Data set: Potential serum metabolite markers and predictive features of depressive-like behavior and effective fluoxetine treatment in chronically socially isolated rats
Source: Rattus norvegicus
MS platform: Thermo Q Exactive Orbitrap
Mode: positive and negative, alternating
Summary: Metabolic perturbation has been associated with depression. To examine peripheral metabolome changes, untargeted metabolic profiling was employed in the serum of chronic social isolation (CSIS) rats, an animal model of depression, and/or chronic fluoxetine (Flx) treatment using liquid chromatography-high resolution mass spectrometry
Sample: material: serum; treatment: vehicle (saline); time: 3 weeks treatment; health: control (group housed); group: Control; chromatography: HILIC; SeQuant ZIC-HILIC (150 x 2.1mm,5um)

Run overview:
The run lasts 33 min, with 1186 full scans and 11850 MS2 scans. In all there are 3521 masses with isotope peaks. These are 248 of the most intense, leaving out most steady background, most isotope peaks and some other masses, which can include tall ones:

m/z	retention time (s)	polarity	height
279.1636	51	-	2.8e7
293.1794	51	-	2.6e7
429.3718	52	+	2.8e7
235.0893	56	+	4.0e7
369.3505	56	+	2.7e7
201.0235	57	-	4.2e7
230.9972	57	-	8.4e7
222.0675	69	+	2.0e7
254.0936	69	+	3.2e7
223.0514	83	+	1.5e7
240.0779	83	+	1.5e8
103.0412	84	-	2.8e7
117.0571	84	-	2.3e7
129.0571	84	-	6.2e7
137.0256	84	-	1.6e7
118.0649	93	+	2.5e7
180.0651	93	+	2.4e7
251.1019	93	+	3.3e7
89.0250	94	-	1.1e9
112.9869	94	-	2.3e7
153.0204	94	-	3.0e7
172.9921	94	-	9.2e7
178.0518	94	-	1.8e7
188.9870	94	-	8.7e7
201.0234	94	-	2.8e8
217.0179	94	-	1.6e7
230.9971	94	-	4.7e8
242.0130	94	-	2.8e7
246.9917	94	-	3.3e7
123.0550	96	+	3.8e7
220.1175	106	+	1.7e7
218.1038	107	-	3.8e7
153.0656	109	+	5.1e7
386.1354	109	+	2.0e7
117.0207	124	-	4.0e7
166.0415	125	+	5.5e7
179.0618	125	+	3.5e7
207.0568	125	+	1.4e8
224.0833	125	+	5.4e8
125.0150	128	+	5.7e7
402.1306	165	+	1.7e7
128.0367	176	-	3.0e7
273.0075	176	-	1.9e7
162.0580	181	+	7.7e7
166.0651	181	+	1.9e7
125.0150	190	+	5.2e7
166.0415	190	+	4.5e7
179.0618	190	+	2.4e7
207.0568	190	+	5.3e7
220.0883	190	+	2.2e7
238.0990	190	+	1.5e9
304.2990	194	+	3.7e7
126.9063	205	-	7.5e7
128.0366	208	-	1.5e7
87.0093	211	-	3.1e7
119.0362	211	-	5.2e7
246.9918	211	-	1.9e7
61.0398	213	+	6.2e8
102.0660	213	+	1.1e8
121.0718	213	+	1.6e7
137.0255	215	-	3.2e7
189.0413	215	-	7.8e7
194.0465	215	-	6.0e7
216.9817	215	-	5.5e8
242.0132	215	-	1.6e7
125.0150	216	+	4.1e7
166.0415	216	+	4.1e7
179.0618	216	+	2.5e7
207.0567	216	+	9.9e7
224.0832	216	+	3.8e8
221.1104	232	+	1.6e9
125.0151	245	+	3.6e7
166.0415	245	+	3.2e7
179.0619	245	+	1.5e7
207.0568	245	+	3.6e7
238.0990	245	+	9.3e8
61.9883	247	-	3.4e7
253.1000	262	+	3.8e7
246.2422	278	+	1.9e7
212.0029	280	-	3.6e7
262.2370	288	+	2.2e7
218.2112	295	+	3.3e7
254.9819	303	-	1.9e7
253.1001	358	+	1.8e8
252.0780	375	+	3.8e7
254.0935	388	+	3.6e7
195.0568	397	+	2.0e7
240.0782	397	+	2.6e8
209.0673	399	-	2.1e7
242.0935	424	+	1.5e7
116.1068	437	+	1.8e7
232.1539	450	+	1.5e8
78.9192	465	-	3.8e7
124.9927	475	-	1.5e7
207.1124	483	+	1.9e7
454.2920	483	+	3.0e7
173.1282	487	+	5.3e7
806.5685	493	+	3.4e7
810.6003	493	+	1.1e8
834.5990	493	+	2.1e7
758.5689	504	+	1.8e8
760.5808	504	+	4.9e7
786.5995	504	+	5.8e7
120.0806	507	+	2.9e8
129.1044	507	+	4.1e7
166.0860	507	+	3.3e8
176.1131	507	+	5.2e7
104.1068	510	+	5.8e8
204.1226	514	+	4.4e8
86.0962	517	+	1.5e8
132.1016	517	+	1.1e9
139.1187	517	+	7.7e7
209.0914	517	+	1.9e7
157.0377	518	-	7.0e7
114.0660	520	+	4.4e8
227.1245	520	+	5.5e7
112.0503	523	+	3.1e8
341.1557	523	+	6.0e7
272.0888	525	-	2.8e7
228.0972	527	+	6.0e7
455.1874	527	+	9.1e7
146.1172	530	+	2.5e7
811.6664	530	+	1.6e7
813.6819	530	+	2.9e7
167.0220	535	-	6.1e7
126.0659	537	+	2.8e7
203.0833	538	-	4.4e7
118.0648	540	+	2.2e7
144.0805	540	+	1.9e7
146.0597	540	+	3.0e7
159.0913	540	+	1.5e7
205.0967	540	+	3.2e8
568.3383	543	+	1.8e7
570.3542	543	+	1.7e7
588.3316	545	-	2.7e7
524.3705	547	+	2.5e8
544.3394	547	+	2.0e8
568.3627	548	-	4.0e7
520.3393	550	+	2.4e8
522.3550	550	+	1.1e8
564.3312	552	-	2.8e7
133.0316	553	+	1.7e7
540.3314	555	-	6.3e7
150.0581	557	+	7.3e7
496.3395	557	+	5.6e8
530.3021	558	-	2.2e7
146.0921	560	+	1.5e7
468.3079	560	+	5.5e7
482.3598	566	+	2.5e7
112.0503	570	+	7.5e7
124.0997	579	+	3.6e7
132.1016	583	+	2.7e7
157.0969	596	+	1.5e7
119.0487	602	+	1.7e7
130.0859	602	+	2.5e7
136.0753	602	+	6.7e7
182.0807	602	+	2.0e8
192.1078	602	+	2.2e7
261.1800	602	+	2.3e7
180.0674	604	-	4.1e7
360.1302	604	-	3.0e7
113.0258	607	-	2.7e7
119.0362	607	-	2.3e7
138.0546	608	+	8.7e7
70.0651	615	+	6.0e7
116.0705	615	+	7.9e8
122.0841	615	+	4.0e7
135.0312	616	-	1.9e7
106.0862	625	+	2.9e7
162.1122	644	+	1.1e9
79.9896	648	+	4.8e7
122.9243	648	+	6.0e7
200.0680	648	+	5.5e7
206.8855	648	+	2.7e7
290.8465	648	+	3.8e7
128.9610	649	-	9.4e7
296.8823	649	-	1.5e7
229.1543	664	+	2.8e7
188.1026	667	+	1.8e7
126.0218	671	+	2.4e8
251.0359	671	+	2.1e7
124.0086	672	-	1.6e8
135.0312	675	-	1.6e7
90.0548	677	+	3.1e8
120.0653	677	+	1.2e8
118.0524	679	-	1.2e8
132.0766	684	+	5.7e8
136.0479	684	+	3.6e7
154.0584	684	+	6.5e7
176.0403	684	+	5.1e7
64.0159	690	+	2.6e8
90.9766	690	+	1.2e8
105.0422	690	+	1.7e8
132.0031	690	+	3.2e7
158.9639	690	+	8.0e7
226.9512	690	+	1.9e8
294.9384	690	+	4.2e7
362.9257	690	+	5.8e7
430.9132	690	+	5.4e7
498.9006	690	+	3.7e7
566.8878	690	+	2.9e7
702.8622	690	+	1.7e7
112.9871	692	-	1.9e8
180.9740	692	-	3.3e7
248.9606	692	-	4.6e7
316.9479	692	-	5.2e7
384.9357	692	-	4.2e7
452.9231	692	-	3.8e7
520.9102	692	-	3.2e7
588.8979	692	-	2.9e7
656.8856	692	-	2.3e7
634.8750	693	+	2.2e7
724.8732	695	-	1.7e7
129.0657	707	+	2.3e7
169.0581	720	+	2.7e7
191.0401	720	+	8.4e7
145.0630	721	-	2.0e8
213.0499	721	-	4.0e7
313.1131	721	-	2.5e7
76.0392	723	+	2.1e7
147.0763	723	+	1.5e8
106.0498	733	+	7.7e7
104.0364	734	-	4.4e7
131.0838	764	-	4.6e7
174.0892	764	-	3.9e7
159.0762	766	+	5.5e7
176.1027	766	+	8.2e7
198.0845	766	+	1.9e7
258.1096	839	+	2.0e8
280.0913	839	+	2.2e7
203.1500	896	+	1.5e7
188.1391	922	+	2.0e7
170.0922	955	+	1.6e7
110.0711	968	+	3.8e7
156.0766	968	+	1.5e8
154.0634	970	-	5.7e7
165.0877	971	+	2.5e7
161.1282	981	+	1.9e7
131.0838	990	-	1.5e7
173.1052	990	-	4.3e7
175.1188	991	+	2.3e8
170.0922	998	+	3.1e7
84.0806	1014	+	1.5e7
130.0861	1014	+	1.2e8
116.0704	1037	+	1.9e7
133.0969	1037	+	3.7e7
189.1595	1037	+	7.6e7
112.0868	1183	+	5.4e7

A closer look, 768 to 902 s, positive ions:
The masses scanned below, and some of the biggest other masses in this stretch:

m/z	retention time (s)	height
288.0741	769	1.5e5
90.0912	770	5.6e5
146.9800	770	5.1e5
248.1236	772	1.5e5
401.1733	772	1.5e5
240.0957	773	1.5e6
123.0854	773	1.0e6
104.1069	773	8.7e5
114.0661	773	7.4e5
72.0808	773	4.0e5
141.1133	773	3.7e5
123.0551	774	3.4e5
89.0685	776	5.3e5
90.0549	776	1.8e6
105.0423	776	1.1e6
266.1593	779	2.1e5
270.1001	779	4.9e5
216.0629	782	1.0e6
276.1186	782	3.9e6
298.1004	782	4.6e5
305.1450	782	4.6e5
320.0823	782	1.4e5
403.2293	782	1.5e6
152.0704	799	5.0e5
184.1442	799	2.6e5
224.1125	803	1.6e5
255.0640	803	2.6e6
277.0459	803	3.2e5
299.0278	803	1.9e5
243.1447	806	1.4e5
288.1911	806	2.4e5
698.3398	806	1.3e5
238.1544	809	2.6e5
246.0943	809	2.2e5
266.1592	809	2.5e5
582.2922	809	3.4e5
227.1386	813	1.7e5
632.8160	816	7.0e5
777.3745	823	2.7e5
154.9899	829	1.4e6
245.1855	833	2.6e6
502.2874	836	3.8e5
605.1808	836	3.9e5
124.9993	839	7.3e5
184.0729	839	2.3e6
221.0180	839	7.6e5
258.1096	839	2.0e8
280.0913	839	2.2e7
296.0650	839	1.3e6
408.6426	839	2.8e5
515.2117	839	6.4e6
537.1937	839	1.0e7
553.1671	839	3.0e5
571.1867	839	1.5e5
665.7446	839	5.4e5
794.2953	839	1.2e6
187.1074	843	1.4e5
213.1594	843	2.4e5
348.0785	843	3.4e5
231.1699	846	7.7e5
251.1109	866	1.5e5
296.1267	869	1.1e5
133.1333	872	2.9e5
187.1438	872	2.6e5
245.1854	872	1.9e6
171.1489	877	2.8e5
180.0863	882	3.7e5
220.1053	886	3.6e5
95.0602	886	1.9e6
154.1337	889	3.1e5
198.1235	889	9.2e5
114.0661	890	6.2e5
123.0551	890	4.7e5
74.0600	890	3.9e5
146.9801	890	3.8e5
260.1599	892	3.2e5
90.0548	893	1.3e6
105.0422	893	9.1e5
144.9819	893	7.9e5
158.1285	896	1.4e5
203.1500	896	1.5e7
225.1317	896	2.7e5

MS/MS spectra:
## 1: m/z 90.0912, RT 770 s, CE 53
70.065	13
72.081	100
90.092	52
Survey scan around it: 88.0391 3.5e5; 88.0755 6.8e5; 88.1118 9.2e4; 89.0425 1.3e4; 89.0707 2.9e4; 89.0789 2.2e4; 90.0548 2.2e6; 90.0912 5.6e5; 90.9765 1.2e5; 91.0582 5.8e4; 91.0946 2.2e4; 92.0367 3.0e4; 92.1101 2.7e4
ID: Tentatively Dimethylethanolamine, CN(C)CCO (C4H11NO, [M+H]+). Class: Organonitrogen compounds. The spectrum may be mixed.
Peak assignments: 72.081 = C4H10N+ loss of H2O; 90.092 = precursor
Candidates for C4H11NO [M+H]+, with the chance of each: Dimethylethanolamine, CN(C)CCO 58%; something else 42%

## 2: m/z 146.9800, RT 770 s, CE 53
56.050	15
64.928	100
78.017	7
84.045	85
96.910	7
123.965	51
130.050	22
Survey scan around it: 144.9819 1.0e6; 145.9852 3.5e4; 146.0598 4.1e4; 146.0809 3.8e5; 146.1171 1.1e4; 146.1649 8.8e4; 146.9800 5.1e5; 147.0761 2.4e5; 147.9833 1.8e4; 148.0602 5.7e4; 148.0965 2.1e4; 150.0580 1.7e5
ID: No annotation.

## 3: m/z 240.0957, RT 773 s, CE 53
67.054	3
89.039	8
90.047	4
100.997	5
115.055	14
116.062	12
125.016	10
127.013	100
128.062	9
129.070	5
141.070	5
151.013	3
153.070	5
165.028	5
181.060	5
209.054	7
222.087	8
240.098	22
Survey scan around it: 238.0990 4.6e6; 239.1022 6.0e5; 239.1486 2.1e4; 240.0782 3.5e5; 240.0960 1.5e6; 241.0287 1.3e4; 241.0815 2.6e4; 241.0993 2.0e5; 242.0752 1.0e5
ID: The ion is C13H17ClNO+. The selected precursor is its M+2 isotope peak.

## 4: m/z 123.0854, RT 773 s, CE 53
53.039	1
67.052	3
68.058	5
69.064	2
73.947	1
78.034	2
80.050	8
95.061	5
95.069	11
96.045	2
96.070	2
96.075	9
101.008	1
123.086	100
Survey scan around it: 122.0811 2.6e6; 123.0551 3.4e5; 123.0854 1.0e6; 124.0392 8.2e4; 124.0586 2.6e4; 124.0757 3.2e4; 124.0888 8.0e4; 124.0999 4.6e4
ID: Precursor loses HCN to 96.075.

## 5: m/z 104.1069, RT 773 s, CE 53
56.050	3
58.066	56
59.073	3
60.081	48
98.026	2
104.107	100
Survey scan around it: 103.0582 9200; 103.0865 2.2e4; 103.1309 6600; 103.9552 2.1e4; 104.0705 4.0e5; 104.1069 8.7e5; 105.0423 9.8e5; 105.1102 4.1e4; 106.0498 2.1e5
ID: Tentatively Choline, C[N+](C)(C)CCO (C5H14NO, [M]+). Class: Organonitrogen compounds.
Peak assignments: 56.050 = C3H6N+; 58.066 = C3H8N+ loss of C2H6O; 60.081 = C3H10N+ loss of C2H4O; 104.107 = precursor
Candidates for C5H14NO [M]+, with the chance of each: Choline, C[N+](C)(C)CCO 67%; something else 33%

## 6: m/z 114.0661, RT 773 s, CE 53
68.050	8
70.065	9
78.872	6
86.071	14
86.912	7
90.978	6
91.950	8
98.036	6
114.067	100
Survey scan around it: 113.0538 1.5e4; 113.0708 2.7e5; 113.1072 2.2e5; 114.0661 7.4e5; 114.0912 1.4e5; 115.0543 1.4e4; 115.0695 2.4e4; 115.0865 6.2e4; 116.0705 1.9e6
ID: Ion C4H8N3O+, likely [M+H]+ of C4H7N3O; structure open.

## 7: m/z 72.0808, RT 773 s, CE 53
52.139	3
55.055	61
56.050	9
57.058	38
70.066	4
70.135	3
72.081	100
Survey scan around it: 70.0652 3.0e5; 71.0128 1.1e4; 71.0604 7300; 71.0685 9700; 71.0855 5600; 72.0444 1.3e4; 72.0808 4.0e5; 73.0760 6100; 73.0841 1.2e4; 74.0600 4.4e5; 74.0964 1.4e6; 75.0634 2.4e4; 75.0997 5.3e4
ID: The ion is C4H10N+.
Peak assignments: 55.055 = C4H7+ loss of NH3; 56.050 = C3H6N+ loss of CH4; 72.081 = precursor

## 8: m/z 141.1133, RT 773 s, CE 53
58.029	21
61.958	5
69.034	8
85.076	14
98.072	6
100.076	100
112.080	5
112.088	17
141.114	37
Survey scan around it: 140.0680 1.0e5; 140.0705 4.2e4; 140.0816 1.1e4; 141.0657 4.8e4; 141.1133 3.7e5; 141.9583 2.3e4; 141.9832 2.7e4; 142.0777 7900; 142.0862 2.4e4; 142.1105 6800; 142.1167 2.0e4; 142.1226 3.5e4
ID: The ion is C6H13N4+. Some main peaks are unassigned, so the spectrum may be mixed.

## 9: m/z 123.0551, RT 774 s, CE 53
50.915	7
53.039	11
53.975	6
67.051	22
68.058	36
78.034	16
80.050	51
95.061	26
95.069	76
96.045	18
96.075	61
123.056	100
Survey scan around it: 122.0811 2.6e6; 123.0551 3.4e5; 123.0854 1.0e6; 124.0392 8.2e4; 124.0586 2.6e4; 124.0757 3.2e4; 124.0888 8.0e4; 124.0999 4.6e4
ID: The ion is C6H7N2O+. The spectrum may be mixed.

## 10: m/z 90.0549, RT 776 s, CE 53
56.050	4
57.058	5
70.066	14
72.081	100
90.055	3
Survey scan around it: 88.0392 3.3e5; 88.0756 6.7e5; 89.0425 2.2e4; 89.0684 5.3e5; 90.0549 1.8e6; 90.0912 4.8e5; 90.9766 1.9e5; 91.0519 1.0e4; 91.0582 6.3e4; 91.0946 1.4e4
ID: The ion is C3H8NO2+. Some main peaks are unassigned, so the spectrum may be mixed.

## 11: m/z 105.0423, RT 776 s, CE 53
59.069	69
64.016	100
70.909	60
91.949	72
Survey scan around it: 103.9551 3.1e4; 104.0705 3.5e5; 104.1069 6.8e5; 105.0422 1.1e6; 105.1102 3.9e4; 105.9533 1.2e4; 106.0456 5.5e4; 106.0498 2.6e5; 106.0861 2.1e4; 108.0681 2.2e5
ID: Tentative composition C4H6N2Na+.

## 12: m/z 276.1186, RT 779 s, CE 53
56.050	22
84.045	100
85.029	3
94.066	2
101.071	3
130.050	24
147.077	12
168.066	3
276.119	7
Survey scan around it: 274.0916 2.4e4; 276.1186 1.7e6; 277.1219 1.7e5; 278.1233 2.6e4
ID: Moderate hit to gamma-Glutamylglutamine, C(CCC(N)=O)(NC(=O)CCC(N)C(=O)O)C(=O)O; C10H17N3O6 as [M+H]+. The formula is firmer than the structure. (Carboxylic acids and derivatives).
Peak assignments: 84.045 = C4H6NO+; 101.071 = C4H9N2O+; 130.050 = C5H8NO3+; 147.077 = C5H11N2O3+; 168.066 = C8H10NO3+; 276.119 = precursor

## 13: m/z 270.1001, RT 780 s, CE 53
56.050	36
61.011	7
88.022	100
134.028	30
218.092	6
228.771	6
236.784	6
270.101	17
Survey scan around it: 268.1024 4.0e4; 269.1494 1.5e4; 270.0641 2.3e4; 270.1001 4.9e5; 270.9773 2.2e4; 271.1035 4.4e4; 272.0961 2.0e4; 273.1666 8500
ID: Ion C9H20NO6S+, likely [M+H]+ of C9H19NO6S; structure open.
Peak assignments: 56.050 = C3H6N+; 61.011 = C2H5S+; 88.022 = C3H6NS+; 134.028 = C4H8NO2S+; 270.101 = precursor
Candidates for C9H19NO6S [M+H]+, with the chance of each: NC(CCSCC(O)C(O)C(O)CO)C(=O)O (in silico) 18%; something else 82%

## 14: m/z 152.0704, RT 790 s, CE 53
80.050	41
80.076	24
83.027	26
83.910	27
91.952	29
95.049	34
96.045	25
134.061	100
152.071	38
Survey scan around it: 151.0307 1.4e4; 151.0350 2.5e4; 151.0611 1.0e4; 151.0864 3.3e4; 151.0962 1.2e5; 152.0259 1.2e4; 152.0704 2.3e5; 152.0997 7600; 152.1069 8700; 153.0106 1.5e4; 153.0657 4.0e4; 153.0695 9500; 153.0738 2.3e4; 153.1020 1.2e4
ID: The ion is C8H10NO2+.
Peak assignments: 80.050 = C5H6N+ loss of C3H4O2; 95.049 = C6H7O+ loss of C2H3NO; 96.045 = C5H6NO+ loss of C3H4O; 134.061 = C8H8NO+ loss of H2O; 152.071 = precursor
Candidates, with the chance of each: 4-Aminophenylacetic acid, Nc1ccc(CC(=O)O)cc1 as [M+H]+ 9%; pyridoxine, Cc1ncc(CO)c(CO)c1O as [M+H-H2O]+ 4%; something else 87%

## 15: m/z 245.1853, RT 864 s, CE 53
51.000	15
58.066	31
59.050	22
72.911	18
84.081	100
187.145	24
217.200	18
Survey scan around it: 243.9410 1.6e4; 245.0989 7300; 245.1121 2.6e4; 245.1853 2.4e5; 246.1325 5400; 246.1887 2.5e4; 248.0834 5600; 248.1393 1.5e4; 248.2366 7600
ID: Tentative composition C12H25N2O3+.
Peak assignments: 58.066 = C3H8N+; 59.050 = C3H7O+; 84.081 = C5H10N+; 187.145 = C9H19N2O2+ loss of C3H6O

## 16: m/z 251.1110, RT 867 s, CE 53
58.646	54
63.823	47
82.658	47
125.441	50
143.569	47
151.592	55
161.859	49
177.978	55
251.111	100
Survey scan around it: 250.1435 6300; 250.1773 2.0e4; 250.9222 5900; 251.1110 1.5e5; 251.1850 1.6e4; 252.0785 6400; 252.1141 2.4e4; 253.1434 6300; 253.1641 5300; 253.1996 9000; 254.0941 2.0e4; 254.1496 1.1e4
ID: The ion is C9H16N4NaO3+. Another ion of the same compound would help confirm this. Some main peaks are unassigned, so the spectrum may be mixed.

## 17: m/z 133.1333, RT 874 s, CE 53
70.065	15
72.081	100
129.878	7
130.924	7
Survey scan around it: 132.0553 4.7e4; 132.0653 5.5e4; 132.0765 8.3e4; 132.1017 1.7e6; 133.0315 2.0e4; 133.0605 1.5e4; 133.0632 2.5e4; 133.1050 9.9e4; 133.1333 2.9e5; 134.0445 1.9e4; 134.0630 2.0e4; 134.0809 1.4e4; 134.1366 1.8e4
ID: The ion is C6H17N2O+. Class: Organonitrogen compounds.
Peak assignments: 70.065 = C4H8N+; 72.081 = C4H10N+ loss of C2H7NO
Candidates for C6H16N2O [M+H]+, with the chance of each: CCNCC[N+](C)(C)[O-] (in silico) 10%; 2-[2-(dimethylamino)ethoxy]ethanamine, CN(C)CCOCCN 8%; something else 82%

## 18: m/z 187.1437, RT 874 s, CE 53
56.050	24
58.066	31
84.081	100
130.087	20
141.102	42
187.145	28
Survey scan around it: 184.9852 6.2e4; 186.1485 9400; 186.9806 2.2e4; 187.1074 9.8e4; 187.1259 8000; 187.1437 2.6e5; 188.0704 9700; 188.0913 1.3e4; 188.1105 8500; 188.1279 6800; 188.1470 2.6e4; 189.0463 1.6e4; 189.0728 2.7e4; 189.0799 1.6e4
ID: Ion C9H19N2O2+, likely [M+H]+ of C9H18N2O2; structure open.
Peak assignments: 56.050 = C3H6N+; 58.066 = C3H8N+; 84.081 = C5H10N+; 130.087 = C6H12NO2+ loss of C3H7N; 141.102 = C7H13N2O+ loss of C2H6O; 187.145 = precursor
Candidates for C9H18N2O2 [M+H]+, with the chance of each: 3-aminopropyl piperidine-2-carboxylate, NCCCOC(=O)C1CCCCN1 35%; something else 65%

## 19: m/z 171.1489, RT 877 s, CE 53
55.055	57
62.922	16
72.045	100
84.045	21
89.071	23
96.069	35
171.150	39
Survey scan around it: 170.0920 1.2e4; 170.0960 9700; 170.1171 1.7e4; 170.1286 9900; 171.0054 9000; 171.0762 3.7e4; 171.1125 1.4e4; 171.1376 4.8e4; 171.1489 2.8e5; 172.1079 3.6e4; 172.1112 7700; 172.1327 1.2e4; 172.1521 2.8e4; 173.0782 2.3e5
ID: Ion C9H19N2O+, likely [M+H]+ of C9H18N2O; structure open.
Peak assignments: 55.055 = C4H7+; 72.045 = C3H6NO+ loss of C6H13N; 84.045 = C4H6NO+ loss of C5H13N; 89.071 = C3H9N2O+ loss of C6H10; 171.150 = precursor

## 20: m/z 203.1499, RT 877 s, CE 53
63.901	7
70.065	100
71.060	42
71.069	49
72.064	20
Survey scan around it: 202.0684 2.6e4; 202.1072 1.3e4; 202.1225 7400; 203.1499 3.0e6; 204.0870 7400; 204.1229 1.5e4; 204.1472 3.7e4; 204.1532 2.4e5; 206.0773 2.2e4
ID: Ion C8H19N4O2+, likely [M+H]+ of C8H18N4O2; structure open. Class: Carboxylic acids and derivatives.
Peak assignments: 70.065 = C4H8N+; 71.060 = C3H7N2+
Candidates for C8H18N4O2 [M+H]+, with the chance of each: Symmetric dimethylarginine, CN=C(NC)NCCCC(N)C(=O)O 38%; C[N+](C)=C(N)NCCCC(N)C(=O)[O-] 5%; something else 57%

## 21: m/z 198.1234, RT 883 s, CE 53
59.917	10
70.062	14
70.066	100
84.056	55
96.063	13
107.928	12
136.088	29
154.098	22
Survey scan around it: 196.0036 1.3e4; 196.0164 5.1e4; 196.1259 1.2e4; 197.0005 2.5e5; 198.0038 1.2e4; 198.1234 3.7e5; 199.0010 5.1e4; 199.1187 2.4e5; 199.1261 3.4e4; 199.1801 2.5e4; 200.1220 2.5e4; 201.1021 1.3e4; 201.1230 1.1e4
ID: Tentative composition C9H16N3O2+.
Peak assignments: 70.066 = C4H8N+; 84.056 = C3H6N3+; 136.088 = C7H10N3+ loss of C2H6O2; 154.098 = C7H12N3O+ loss of C2H4O

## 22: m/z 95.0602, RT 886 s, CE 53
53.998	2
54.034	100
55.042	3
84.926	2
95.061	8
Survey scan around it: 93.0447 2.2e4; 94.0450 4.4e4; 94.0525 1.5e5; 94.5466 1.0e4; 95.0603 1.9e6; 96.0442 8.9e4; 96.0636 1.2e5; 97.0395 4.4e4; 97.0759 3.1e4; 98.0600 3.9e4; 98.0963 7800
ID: The ion is C5H7N2+. May be an in-source fragment.
Peak assignments: 54.034 = C3H4N+ loss of C2H3N; 95.061 = precursor

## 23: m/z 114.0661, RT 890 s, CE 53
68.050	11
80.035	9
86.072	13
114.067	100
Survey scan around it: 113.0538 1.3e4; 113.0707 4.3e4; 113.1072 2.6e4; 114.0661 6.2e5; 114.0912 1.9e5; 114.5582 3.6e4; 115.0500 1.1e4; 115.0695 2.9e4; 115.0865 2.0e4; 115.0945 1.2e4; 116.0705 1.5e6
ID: The ion is C4H8N3O+.

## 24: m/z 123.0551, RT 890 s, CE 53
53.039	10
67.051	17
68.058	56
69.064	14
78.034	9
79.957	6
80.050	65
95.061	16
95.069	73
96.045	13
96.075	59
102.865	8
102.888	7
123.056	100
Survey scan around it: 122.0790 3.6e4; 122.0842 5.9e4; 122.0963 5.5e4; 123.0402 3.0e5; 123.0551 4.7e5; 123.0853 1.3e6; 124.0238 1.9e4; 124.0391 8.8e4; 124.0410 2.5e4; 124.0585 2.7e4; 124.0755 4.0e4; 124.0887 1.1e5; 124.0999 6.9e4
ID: The ion is C6H7N2O+. The spectrum may be mixed.

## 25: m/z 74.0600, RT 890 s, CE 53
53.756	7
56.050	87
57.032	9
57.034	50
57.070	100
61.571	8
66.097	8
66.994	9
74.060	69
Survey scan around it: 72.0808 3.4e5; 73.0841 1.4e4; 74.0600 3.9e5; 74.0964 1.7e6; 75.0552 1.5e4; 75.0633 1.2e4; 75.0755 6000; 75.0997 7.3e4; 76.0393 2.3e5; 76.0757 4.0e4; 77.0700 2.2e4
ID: Ion C3H8NO+, likely [M+H]+ of C3H7NO; structure open. A better scan would help confirm this. The spectrum may be mixed.
Peak assignments: 56.050 = C3H6N+ loss of H2O; 57.034 = C3H5O+ loss of NH3; 74.060 = precursor
Candidates for C3H7NO [M+H]+, with the chance of each: Aminoacetone, CC(=O)CN 31%; 3-Aminopropanal, NCCC=O 5%; Alaninal, CC(N)C=O 4%; something else 60%

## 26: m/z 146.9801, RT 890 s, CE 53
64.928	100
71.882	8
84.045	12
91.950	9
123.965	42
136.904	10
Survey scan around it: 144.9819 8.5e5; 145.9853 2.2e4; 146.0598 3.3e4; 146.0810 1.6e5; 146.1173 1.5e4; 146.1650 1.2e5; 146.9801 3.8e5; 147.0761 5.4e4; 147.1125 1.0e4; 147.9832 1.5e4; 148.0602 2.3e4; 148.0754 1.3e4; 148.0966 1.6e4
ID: Likely inorganic or metal-containing ion.

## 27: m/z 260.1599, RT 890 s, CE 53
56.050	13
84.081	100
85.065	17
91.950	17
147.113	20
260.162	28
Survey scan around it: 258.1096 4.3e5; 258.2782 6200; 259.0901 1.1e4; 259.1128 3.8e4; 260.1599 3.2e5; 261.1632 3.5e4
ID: Tentative composition C11H22N3O4+. Class: Carboxylic acids and derivatives.
Peak assignments: 56.050 = C3H6N+; 84.081 = C5H10N+; 85.065 = C5H9O+; 147.113 = C6H15N2O2+; 260.162 = precursor
Candidates for C11H21N3O4 [M+H]+, with the chance of each: CC(=O)NCCC(=O)NC(CCCCN)C(=O)O (in silico) 9%; KHP dipeptide, NCCCCC(N)C(=O)N1CC(O)CC1C(=O)O 9%; something else 82%

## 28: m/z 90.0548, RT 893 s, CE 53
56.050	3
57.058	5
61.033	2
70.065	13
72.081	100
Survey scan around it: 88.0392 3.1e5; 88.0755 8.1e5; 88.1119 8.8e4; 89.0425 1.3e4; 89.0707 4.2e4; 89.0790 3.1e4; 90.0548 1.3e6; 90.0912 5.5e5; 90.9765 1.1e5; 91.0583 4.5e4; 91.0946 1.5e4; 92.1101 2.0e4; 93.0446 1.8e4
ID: The ion is C3H8NO2+. Some main peaks are unassigned, so the spectrum may be mixed.

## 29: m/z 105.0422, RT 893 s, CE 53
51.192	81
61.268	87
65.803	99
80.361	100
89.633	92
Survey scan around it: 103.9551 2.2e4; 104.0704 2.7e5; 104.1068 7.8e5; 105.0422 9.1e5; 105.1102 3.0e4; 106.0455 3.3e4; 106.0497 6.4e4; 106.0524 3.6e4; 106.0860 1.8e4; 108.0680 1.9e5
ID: The ion is C4H6N2Na+. Another ion of the same compound would help confirm this. Some main peaks are unassigned, so the spectrum may be mixed.

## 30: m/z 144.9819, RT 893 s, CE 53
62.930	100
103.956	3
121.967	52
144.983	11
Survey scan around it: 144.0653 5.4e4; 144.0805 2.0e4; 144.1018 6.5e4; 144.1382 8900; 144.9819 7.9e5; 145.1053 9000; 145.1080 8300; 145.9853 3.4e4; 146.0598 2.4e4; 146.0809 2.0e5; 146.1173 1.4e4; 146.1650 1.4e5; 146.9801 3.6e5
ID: Likely inorganic or metal-containing ion.

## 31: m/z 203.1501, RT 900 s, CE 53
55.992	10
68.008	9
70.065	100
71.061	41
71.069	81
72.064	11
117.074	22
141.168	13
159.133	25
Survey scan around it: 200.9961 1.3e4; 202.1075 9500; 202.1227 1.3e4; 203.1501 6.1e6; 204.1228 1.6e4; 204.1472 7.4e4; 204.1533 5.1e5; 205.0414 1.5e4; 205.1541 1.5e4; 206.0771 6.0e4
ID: Ion C8H19N4O2+, likely [M+H]+ of C8H18N4O2; structure open. Some main peaks are unassigned, so the spectrum may be mixed.

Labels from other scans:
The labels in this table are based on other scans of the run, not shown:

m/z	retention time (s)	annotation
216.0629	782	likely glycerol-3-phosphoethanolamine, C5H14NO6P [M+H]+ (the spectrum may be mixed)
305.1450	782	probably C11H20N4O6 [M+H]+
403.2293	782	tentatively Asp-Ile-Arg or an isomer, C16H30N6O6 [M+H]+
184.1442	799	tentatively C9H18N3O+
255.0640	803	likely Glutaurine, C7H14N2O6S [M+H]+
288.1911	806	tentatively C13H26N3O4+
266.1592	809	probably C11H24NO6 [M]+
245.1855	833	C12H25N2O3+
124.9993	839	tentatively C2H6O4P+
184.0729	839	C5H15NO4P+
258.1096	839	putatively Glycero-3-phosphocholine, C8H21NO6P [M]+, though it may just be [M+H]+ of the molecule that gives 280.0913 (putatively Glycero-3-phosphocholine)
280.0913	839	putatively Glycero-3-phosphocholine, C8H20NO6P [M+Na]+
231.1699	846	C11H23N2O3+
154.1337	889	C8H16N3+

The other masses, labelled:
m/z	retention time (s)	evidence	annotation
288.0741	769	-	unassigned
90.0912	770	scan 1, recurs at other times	tentatively Dimethylethanolamine, C4H11NO [M+H]+ (the spectrum may be mixed) (perhaps background, or a peak's tail)
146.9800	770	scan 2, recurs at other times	unassigned (perhaps background, or a peak's tail)
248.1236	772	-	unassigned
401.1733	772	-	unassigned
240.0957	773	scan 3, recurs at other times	perhaps an isotope peak of C13H17ClNO+ (perhaps background, or a peak's tail)
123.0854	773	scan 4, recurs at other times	unassigned (perhaps background, or a peak's tail)
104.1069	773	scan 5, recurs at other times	tentatively Choline, C5H14NO [M]+ (perhaps background, or a peak's tail)
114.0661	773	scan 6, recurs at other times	probably C4H7N3O [M+H]+ (perhaps background, or a peak's tail)
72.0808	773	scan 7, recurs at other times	C4H10N+ (perhaps background, or a peak's tail)
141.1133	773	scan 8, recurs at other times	probably C6H13N4+ (the spectrum may be mixed) (perhaps background, or a peak's tail)
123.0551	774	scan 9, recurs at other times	probably C6H7N2O+ (the spectrum may be mixed) (perhaps background, or a peak's tail)
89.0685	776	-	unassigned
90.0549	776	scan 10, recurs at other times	probably C3H8NO2+ (the spectrum may be mixed) (perhaps background, or a peak's tail)
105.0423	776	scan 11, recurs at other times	tentatively C4H6N2Na+ (perhaps background, or a peak's tail)
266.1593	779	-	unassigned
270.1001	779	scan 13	probably C9H19NO6S [M+H]+
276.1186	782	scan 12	tentatively gamma-Glutamylglutamine or an isomer, C10H17N3O6 [M+H]+
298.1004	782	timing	probably [M+Na]+ of the molecule that gives 276.1186 (tentatively gamma-Glutamylglutamine or an isomer)
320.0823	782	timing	probably [M+2Na-H]+ of the molecule that gives 276.1186 (tentatively gamma-Glutamylglutamine or an isomer)
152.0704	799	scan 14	C8H10NO2+
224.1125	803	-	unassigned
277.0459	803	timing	probably [M+Na]+ of the molecule that gives 255.0640 (likely Glutaurine)
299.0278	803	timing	probably [M+2Na-H]+ of the molecule that gives 255.0640 (likely Glutaurine)
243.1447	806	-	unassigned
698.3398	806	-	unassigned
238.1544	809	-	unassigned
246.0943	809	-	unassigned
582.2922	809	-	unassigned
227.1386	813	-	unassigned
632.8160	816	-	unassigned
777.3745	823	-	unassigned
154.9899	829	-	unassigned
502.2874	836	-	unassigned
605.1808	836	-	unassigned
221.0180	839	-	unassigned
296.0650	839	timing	probably [M+K]+ of the molecule that gives 280.0913 (putatively Glycero-3-phosphocholine)
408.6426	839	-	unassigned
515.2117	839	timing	probably [2M+H]+ of the molecule that gives 280.0913 (putatively Glycero-3-phosphocholine)
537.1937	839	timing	probably [2M+Na]+ of the molecule that gives 280.0913 (putatively Glycero-3-phosphocholine)
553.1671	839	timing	probably [2M+K]+ of the molecule that gives 280.0913 (putatively Glycero-3-phosphocholine)
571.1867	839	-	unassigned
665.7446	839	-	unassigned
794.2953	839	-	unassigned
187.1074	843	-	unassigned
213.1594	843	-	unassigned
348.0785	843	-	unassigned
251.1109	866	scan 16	probably C9H16N4NaO3+ (the spectrum may be mixed)
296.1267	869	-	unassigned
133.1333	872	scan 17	C6H17N2O+
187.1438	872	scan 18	probably C9H18N2O2 [M+H]+
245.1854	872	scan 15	tentatively C12H25N2O3+
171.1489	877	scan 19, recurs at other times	probably C9H18N2O [M+H]+ (perhaps background, or a peak's tail)
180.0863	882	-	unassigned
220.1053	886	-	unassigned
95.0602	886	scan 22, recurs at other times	C5H7N2+ (perhaps background, or a peak's tail)
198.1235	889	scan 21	tentatively C9H16N3O2+
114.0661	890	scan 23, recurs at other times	probably C4H8N3O+ (perhaps background, or a peak's tail)
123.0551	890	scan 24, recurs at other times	probably C6H7N2O+ (the spectrum may be mixed) (perhaps background, or a peak's tail)
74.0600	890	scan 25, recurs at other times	probably C3H7NO [M+H]+ (the spectrum may be mixed) (perhaps background, or a peak's tail)
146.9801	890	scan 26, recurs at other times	probably an inorganic or metal-containing ion (perhaps background, or a peak's tail)
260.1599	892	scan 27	tentatively C11H22N3O4+
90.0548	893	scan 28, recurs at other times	probably C3H8NO2+ (the spectrum may be mixed) (perhaps background, or a peak's tail)
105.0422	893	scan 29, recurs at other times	probably C4H6N2Na+ (the spectrum may be mixed) (perhaps background, or a peak's tail)
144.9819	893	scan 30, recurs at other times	probably an inorganic or metal-containing ion (perhaps background, or a peak's tail)
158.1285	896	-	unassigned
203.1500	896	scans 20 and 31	probably C8H18N4O2 [M+H]+
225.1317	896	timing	probably [M+Na]+ of the molecule that gives 203.1500 (C8H18N4O2)

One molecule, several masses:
- At 782 s, 3 masses probably come from one molecule, tentatively gamma-Glutamylglutamine or an isomer (C10H17N3O6): 276.1186 [M+H]+, 298.1004 [M+Na]+ and 320.0823 [M+2Na-H]+.
- At 803 s, 3 masses probably come from one molecule, likely Glutaurine (C7H14N2O6S): 255.0640 [M+H]+, 277.0459 [M+Na]+ and 299.0278 [M+2Na-H]+.
- At 839 s, 5 masses probably come from one molecule, putatively Glycero-3-phosphocholine (C8H20NO6P): 280.0913 [M+Na]+, 296.0650 [M+K]+, 515.2117 [2M+H]+, 537.1937 [2M+Na]+ and 553.1671 [2M+K]+.
- At 896 s, 2 masses probably come from one molecule, C8H18N4O2: 203.1500 [M+H]+ and 225.1317 [M+Na]+.